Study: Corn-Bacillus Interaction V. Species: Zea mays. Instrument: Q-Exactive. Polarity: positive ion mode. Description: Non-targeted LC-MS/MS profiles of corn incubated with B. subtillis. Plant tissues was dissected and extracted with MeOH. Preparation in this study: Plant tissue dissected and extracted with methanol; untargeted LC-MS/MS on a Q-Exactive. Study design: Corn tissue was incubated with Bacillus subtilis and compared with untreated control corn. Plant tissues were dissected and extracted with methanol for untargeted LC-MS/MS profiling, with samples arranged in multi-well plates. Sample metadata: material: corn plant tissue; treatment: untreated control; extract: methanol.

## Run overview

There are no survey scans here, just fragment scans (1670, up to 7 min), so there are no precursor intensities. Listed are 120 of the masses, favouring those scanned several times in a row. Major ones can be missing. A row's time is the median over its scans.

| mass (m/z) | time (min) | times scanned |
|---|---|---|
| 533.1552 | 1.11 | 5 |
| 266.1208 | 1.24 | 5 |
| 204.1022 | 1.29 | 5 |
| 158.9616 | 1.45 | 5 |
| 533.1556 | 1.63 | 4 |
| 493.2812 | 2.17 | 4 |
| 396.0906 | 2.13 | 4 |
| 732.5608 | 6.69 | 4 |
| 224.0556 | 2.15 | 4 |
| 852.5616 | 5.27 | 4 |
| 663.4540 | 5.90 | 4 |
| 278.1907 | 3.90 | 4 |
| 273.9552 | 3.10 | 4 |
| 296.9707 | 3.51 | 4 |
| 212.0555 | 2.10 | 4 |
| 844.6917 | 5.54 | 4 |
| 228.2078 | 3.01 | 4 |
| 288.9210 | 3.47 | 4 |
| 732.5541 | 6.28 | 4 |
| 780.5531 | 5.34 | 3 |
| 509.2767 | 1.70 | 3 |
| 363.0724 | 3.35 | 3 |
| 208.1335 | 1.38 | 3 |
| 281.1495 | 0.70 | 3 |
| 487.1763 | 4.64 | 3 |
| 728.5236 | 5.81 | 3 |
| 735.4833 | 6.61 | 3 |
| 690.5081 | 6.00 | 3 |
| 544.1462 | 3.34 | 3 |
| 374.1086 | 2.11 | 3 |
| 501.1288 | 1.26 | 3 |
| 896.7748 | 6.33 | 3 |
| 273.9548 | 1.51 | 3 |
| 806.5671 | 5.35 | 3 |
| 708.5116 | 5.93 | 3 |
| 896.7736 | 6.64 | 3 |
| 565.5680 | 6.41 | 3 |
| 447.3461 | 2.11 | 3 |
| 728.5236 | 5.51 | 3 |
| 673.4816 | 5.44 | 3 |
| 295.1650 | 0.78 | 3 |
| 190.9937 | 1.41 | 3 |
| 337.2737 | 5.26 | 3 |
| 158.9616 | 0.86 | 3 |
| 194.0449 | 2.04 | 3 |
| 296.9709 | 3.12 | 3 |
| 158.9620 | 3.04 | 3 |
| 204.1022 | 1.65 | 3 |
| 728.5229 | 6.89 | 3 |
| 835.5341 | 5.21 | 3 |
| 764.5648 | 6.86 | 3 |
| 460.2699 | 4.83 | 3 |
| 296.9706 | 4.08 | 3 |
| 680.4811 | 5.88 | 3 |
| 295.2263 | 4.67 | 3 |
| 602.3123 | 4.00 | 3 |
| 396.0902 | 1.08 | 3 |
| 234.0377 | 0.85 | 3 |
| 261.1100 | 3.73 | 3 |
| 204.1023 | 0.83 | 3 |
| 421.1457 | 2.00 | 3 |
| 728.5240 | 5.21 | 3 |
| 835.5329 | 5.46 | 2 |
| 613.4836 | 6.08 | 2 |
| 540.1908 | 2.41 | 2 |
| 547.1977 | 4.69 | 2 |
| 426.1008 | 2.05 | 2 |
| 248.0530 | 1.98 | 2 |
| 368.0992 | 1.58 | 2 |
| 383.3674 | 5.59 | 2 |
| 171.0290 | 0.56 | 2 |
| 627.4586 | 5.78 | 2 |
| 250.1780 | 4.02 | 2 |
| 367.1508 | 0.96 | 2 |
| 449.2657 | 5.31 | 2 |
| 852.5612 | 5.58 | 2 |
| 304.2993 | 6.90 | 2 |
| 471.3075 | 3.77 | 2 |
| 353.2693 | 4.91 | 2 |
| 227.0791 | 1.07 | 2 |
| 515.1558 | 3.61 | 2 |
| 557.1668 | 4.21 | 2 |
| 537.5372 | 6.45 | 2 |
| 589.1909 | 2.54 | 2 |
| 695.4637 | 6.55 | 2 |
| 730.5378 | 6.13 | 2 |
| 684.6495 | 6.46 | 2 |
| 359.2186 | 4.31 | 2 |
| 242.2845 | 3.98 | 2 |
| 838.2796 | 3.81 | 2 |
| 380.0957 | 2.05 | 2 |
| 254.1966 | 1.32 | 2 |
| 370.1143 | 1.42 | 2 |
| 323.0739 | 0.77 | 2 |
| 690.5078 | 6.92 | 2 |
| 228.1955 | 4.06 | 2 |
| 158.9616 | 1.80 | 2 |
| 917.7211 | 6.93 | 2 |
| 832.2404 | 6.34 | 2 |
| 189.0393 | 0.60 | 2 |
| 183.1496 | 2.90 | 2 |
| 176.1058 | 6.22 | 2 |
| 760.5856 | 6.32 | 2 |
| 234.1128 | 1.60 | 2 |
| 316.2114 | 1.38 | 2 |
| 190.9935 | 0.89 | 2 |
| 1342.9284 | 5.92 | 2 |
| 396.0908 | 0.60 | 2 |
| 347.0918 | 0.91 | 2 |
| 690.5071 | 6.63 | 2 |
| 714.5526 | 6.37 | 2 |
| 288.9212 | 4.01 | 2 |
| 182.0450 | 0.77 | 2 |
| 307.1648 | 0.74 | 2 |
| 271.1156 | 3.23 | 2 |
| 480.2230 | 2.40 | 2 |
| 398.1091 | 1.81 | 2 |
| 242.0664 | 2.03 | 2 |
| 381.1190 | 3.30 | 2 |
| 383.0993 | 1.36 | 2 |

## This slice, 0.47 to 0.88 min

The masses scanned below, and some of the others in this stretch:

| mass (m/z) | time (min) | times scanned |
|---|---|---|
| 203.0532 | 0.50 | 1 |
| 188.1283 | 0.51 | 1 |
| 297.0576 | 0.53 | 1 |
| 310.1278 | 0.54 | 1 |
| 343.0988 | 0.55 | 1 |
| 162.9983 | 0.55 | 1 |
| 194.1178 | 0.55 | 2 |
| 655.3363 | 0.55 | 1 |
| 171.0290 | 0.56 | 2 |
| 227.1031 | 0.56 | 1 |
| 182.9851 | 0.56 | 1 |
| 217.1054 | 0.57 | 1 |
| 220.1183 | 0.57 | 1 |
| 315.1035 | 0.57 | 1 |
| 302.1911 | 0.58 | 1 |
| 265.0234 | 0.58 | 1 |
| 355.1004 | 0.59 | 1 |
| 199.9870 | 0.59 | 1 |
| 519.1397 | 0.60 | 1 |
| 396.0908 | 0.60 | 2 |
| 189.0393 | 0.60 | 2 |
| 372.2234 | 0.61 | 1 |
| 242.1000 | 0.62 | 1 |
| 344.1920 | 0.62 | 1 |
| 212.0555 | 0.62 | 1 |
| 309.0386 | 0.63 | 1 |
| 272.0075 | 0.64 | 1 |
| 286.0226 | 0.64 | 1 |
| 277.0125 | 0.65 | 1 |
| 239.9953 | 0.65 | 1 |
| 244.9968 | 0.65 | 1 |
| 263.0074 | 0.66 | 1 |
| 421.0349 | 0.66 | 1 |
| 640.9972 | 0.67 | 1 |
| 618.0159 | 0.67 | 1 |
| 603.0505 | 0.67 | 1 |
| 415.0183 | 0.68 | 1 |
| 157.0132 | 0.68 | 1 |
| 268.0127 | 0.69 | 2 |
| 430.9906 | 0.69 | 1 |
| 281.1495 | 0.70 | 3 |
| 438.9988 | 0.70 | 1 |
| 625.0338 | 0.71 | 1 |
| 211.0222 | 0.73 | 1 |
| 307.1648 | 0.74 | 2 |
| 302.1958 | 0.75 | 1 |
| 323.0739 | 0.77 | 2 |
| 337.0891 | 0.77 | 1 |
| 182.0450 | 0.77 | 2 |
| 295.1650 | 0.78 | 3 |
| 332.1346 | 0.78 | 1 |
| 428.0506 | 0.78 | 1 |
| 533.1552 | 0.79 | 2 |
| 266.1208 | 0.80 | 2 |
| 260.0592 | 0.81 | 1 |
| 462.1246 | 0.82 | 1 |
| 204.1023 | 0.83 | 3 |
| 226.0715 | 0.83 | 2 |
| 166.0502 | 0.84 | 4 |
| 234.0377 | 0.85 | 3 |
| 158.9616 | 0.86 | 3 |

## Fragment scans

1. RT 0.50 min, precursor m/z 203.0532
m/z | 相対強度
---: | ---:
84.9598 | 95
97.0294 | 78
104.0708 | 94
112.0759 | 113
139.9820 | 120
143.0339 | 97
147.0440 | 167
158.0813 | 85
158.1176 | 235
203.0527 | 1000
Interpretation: Formula: undetermined. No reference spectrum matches.

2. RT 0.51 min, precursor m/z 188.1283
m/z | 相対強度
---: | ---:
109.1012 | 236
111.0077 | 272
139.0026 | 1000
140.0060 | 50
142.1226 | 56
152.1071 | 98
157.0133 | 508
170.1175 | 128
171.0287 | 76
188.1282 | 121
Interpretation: Best ion formula, uncertain: C9H18NO3+. Some main peaks are unassigned, so the spectrum may be mixed.

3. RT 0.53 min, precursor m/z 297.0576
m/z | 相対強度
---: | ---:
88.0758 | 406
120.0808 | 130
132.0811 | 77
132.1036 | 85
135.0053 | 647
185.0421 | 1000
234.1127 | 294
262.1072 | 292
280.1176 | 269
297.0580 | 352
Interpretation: Mass differences fit C6H10O5 to 135.0053. Small ions: 88.0758 C4H10NO+. Formula candidates: C9H17N2O5S2+, score 0.09. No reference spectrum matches.

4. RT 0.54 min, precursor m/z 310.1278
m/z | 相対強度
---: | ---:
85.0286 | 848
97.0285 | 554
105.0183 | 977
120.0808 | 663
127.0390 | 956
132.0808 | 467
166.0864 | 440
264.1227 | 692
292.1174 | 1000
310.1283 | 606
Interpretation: Best ion formula, uncertain: C15H20NO6+. (p = 0.79).
Assigned peaks: 85.0286 C4H5O2+; 97.0285 C5H5O2+; 105.0183 C3H5O4+; 120.0808 C8H10N+; 127.0390 C6H7O3+; 132.0808 C9H10N+; 166.0864 C9H12NO2+; 264.1227 C14H18NO4+; 292.1174 C15H18NO5+; 310.1283 C15H20NO6+ precursor

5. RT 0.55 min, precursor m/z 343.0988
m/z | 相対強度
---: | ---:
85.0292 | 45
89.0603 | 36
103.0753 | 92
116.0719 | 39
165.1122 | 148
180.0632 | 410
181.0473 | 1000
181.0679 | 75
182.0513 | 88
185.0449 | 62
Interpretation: Best ion formula, uncertain: C13H20NaO9+. (p = 0.65).
Assigned peaks: 85.0292 C4H5O2+; 103.0753 C5H11O2+; 165.1122 C7H17O4+; 181.0473 C7H10NaO4+; 185.0449 C8H9O5+

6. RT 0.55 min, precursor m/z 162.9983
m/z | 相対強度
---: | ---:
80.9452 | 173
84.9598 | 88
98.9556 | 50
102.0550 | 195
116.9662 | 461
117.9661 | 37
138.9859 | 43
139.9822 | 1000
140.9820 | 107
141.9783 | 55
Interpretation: Reads as inorganic or metal-containing ion. (p = 0.80)

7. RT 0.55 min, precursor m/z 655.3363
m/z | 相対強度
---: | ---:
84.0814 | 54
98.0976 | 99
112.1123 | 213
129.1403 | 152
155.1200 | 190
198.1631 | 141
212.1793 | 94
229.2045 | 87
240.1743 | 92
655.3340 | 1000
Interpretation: Small ions: 112.1123 C7H14N+, 84.0814 C5H10N+. Often a marker: 84.0814 (lysine or pipecolate immonium); isomers are possible. Formula: undetermined. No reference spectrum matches.

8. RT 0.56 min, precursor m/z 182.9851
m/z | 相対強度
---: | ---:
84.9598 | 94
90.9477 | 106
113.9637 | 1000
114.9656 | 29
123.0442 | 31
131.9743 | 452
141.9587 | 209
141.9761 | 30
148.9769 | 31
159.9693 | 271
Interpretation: Reads as inorganic or metal-containing ion. (p = 0.80)

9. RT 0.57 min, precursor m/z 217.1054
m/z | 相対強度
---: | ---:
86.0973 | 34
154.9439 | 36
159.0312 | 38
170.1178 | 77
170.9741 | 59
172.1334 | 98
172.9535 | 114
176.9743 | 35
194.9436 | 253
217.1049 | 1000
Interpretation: Reads as inorganic or metal-containing ion. This scan alone may not settle the call. (p = 0.78)

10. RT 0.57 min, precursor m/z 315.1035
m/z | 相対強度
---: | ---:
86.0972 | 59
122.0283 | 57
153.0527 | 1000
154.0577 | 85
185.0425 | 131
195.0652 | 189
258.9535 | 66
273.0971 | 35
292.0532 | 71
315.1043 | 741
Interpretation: Best ion formula, uncertain: C12H20NaO8+. This scan alone may not settle the call. (p = 0.69).
Assigned peaks: 153.0527 C6H10NaO3+; 185.0425 C6H10NaO5+; 195.0652 C10H11O4+; 315.1043 C12H20NaO8+ precursor

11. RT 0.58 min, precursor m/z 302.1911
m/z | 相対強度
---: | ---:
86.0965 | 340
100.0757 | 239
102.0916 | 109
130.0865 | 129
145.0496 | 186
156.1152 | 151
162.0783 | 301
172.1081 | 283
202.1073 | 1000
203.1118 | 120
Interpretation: Small ions: 130.0865 C6H12NO2+, 102.0916 C5H12NO+, 86.0965 C5H12N+. Often a marker: 86.0965 (leucine or isoleucine immonium); isomers are possible. Formula: undetermined. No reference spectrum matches.

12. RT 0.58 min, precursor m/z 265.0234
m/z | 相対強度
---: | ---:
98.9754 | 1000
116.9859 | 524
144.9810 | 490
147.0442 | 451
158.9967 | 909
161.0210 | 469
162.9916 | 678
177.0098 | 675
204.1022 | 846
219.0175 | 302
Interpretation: Reads as calcium adduct ion (CaC7H13O8+). This scan alone may not settle the call. (p = 0.90)

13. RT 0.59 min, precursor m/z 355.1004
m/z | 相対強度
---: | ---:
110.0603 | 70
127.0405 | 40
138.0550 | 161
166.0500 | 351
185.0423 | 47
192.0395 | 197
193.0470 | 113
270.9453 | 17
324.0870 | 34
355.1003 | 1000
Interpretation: Composition C14H20NaO9+; not identified further.

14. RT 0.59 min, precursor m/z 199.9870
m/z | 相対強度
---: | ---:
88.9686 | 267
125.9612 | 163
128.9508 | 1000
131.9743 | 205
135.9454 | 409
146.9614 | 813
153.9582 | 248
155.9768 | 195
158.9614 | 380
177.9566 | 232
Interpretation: Reads as inorganic or metal-containing ion. (p = 0.80)

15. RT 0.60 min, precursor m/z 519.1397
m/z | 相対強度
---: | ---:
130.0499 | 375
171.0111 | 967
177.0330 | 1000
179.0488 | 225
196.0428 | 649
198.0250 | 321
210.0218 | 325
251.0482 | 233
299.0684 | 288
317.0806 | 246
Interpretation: Likely formula C19H26N4O11S ([M+H]+, ion C19H27N4O11S+). (p = 0.81).
Assigned peaks: 130.0499 C5H8NO3+; 171.0111 C7H7O3S+; 196.0428 C9H10NO2S+; 198.0250 C4H8NO8+; 210.0218 C9H8NO3S+; 299.0684 C12H15N2O5S+; 317.0806 C12H17N2O6S+

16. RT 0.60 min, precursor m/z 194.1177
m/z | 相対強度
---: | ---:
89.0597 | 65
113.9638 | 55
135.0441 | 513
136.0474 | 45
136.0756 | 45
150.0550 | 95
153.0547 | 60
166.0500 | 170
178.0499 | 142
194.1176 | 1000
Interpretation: Likely formula C11H15NO2 ([M+H]+, ion C11H16NO2+). (p = 0.71).
Assigned peaks: 135.0441 C8H7O2+; 136.0756 C8H10NO+; 150.0550 C8H8NO2+; 194.1176 C11H16NO2+ precursor

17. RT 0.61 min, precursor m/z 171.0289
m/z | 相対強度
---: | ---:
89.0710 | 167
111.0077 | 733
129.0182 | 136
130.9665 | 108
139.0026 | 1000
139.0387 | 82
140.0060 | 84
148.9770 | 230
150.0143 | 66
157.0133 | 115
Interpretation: Likely formula C7H6O5 ([M+H]+, ion C7H7O5+). (p = 0.83).
Assigned peaks: 111.0077 C5H3O3+; 129.0182 C5H5O4+; 157.0133 C6H5O5+
Candidates for C7H6O5 [M+H]+, with the chance of each: methyl 2-(2,5-dioxofuran-3-yl)acetate, COC(=O)CC1=CC(=O)OC1=O: 35%; not listed: 65%

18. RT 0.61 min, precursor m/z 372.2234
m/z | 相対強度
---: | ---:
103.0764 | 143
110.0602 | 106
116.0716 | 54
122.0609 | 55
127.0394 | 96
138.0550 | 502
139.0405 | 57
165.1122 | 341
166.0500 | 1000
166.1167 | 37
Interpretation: Small ions: 127.0394 C6H7O3+, 122.0609 C7H8NO+, 110.0602 C6H8NO+. Formula: undetermined. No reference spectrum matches.

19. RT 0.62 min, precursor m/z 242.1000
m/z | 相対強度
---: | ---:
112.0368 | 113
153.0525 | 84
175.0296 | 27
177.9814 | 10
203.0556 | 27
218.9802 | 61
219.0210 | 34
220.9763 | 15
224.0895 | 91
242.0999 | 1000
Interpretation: [M+Na]+ of C9H17NO5; probably pantothenic acid, CC(C)(CO)C(O)C(=O)NCCC(=O)O or a near isomer. (p = 0.89).
Assigned peaks: 112.0368 C3H7NNaO2+; 153.0525 C6H10NaO3+; 224.0895 C9H15NNaO4+; 242.0999 C9H17NNaO5+ precursor
Candidates for C9H17NO5 [M+Na]+, with the chance of each: pantothenic acid, CC(C)(CO)C(O)C(=O)NCCC(=O)O: 47%; not listed: 53%

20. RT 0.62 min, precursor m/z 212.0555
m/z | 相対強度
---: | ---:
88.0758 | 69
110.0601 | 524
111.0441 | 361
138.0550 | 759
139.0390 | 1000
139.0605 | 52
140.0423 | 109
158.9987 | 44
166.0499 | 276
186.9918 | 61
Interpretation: Likely DIMBOA, COc1ccc2c(c1)OC(O)C(=O)N2O (C9H9NO5, [M+H]+). (p = 0.74).
Assigned peaks: 110.0601 C6H8NO+; 111.0441 C6H7O2+; 138.0550 C7H8NO2+; 139.0390 C7H7O3+; 166.0499 C8H8NO3+
Candidates for C9H9NO5 [M+H]+, with the chance of each: DIMBOA, COc1ccc2c(c1)OC(O)C(=O)N2O: 74%; 2,5-dihydroxy-7-methoxy-4H-1,4-benzoxazin-3-one, COc1cc(O)c2c(c1)OC(O)C(=O)N2: 3%; not listed: 23%

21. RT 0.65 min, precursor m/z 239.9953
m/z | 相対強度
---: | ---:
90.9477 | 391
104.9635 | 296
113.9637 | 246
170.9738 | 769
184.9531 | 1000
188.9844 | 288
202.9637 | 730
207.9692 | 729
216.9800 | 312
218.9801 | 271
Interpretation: Reads as inorganic or metal-containing ion. (p = 0.80)

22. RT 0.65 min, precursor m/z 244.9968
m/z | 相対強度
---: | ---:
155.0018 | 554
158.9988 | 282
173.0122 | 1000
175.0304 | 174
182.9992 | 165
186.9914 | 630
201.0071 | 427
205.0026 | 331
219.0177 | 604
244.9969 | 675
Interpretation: Reads as metal adduct ion. (p = 0.51)

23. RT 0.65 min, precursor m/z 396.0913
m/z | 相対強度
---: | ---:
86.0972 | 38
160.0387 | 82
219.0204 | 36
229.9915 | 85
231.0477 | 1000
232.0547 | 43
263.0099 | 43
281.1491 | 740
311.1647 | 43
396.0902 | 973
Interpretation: [M+Na]+ of C15H19NO10; probably DIMBOA + O-Hex, COc1ccc2c(c1)OC(OC1OC(CO)C(O)C(O)C1O)C(=O)N2O or a near isomer. This scan alone may not settle the call. (p = 0.78).
Assigned peaks: 160.0387 C9H6NO2+; 229.9915 C5H5NNaO8+; 231.0477 C7H12NaO7+; 396.0902 C15H19NNaO10+ precursor

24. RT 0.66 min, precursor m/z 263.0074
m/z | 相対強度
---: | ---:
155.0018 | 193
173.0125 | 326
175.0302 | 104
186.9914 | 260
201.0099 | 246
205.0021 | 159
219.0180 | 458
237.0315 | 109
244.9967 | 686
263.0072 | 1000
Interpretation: Reads as iron adduct ion (FeC5H11N4O5+). (p = 0.83)

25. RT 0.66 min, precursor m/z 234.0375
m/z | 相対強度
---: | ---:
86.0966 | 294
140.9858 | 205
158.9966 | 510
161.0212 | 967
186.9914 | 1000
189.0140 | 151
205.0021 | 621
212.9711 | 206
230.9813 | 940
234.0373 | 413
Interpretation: Composition C9H9NNaO5+; not identified further. Another ion of the same compound would help confirm this. Some main peaks are unassigned, so the spectrum may be mixed.

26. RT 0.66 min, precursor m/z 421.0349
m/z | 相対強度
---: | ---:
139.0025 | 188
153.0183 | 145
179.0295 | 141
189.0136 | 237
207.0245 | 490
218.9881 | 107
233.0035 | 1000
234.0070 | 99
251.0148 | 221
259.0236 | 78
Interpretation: Formula candidates: C17H13N2O9S+, score 0.37; C12H18N2NaO9S2+, score 0.34. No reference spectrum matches.

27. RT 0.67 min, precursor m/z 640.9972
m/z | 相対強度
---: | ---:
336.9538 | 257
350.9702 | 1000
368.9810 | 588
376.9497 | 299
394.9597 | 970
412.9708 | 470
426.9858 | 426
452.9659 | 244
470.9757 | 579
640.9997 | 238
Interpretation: Reads as inorganic or metal-containing ion. (p = 0.80)

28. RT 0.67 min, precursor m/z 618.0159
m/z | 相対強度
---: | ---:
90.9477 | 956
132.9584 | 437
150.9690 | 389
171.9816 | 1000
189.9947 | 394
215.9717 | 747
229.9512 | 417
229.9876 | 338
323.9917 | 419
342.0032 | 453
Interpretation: Reads as inorganic or metal-containing ion. (p = 0.80)

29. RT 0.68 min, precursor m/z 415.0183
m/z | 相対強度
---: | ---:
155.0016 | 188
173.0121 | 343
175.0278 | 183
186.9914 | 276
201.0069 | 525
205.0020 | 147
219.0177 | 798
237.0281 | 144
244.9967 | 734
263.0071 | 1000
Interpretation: Reads as metal adduct ion. (p = 0.69)

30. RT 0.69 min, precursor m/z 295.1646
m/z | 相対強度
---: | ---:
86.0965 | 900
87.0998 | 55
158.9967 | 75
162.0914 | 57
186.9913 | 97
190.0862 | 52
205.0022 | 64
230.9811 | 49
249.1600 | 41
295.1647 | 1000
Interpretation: [M+H]+ of C15H22N2O4; a weak lead is H-Leu-Tyr-OH, CC(C)CC(N)C(=O)NC(Cc1ccc(O)cc1)C(=O)O or something close to it. This scan alone may not settle the call. (p = 0.51).
Assigned peaks: 86.0965 C5H12N+; 162.0914 C10H12NO+; 190.0862 C11H12NO2+; 249.1600 C14H21N2O2+; 295.1647 C15H23N2O4+ precursor
Candidates for C15H22N2O4 [M+H]+, with the chance of each: H-Leu-Tyr-OH, CC(C)CC(N)C(=O)NC(Cc1ccc(O)cc1)C(=O)O: 11%; Ile-Tyr, CCC(C)C(N)C(=O)NC(Cc1ccc(O)cc1)C(=O)O: 8%; not listed: 81%

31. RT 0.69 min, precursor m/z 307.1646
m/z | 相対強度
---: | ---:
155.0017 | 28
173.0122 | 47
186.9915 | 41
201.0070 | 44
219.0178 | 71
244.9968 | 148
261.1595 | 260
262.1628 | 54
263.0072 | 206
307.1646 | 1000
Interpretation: Reads as calcium adduct ion (CaC10H27N4O4+). (p = 0.60)

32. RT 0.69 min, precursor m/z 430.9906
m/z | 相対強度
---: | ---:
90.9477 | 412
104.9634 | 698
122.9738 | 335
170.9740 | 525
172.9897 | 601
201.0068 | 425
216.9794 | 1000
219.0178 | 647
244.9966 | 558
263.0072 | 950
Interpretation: Formula candidates: C9H12N4O12PS+, score 0.08. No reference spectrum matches.

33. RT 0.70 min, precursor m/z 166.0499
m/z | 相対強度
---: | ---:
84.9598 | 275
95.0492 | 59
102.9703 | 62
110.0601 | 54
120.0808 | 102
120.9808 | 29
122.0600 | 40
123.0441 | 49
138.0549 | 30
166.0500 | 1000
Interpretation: Composition C8H8NO3+; not identified further. This scan alone may not settle the call.

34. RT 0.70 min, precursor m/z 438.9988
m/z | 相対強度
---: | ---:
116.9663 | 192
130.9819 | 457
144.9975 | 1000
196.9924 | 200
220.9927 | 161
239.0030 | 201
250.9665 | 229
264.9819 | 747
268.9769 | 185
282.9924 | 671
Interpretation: Formula candidates: C17H13O10P2+, score 0.24. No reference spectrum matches.

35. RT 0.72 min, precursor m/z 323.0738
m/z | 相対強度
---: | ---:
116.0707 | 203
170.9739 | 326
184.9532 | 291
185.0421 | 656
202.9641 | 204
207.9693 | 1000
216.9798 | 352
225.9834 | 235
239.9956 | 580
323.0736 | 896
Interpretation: Best ion formula, uncertain: C13H16NaO8+. Some main peaks are unassigned, so the spectrum may be mixed.

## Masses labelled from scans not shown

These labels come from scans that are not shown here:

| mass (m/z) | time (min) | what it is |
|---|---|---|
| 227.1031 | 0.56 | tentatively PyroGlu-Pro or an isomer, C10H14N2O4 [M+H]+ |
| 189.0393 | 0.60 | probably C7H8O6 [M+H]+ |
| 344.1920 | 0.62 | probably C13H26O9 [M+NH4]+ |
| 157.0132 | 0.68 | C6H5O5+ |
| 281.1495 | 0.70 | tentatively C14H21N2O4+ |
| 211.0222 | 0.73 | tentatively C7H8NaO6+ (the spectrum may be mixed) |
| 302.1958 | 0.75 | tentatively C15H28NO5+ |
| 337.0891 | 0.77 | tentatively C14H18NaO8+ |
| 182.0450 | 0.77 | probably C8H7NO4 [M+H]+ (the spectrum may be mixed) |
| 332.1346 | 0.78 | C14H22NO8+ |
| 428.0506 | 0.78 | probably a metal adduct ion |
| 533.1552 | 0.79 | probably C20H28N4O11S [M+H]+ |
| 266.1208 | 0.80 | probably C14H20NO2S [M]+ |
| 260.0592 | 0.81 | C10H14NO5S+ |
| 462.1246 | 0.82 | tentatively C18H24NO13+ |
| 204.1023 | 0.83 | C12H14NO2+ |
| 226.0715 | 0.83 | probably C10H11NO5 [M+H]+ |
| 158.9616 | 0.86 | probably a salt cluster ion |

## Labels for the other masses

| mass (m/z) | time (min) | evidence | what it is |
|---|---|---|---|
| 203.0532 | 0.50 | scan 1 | no label |
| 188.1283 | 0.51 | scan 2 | tentatively C9H18NO3+ (the spectrum may be mixed) |
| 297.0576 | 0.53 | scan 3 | no label |
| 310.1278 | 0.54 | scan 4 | tentatively C15H20NO6+ |
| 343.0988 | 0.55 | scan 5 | tentatively C13H20NaO9+ |
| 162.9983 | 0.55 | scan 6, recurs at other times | probably an inorganic or metal-containing ion (perhaps background, or a peak's tail) |
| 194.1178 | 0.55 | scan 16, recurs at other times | probably C11H15NO2 [M+H]+ (perhaps background, or a peak's tail) |
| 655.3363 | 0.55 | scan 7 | no label |
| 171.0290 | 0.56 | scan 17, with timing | probably [M+H-H2O]+ of the molecule that gives 189.0393 (C7H8O6) |
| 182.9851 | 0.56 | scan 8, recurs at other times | probably an inorganic or metal-containing ion (perhaps background, or a peak's tail) |
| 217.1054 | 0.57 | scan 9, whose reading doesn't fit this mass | no label |
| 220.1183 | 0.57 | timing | probably [M+H]+ of the molecule that gives 242.1000 (likely pantothenic acid or an isomer) |
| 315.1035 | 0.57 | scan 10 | tentatively C12H20NaO8+ |
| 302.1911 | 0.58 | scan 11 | no label |
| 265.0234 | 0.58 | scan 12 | probably a calcium adduct ion |
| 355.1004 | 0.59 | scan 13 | probably C14H20NaO9+ |
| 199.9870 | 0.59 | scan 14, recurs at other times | probably an inorganic or metal-containing ion (perhaps background, or a peak's tail) |
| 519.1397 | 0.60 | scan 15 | probably C19H26N4O11S [M+H]+ |
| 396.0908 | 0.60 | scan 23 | likely DIMBOA + O-Hex or an isomer, C15H19NO10 [M+Na]+ |
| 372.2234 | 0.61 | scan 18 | no label |
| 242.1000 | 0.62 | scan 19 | likely pantothenic acid or an isomer, C9H17NO5 [M+Na]+ |
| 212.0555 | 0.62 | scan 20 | likely DIMBOA, C9H9NO5 [M+H]+ |
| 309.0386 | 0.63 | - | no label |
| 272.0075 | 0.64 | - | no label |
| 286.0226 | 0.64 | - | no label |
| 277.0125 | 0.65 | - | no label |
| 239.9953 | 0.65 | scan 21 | probably an inorganic or metal-containing ion |
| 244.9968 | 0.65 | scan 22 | probably a metal adduct ion |
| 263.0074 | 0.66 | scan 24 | probably an iron adduct ion |
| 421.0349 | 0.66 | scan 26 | no label |
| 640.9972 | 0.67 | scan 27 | probably an inorganic or metal-containing ion |
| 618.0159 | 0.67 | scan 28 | probably an inorganic or metal-containing ion |
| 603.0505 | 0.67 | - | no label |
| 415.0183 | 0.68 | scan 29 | probably a metal adduct ion |
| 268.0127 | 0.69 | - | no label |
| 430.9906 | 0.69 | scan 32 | no label |
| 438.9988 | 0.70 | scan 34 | no label |
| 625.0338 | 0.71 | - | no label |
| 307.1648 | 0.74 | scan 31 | probably a calcium adduct ion |
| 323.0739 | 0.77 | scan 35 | tentatively C13H16NaO8+ (the spectrum may be mixed) |
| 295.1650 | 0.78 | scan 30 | tentatively H-Leu-Tyr-OH or an isomer, C15H22N2O4 [M+H]+ |
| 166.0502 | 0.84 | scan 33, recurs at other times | probably C8H8NO3+ (perhaps background, or a peak's tail) |
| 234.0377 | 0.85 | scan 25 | probably C9H9NNaO5+ (the spectrum may be mixed) |

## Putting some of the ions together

- At 0.60 min, 2 masses probably come from one molecule, C7H8O6: 189.0393 [M+H]+ and 171.0290 [M+H-H2O]+.
- At 0.62 min, 2 masses probably come from one molecule, likely pantothenic acid or an isomer (C9H17NO5): 242.1000 [M+Na]+ and 220.1183 [M+H]+.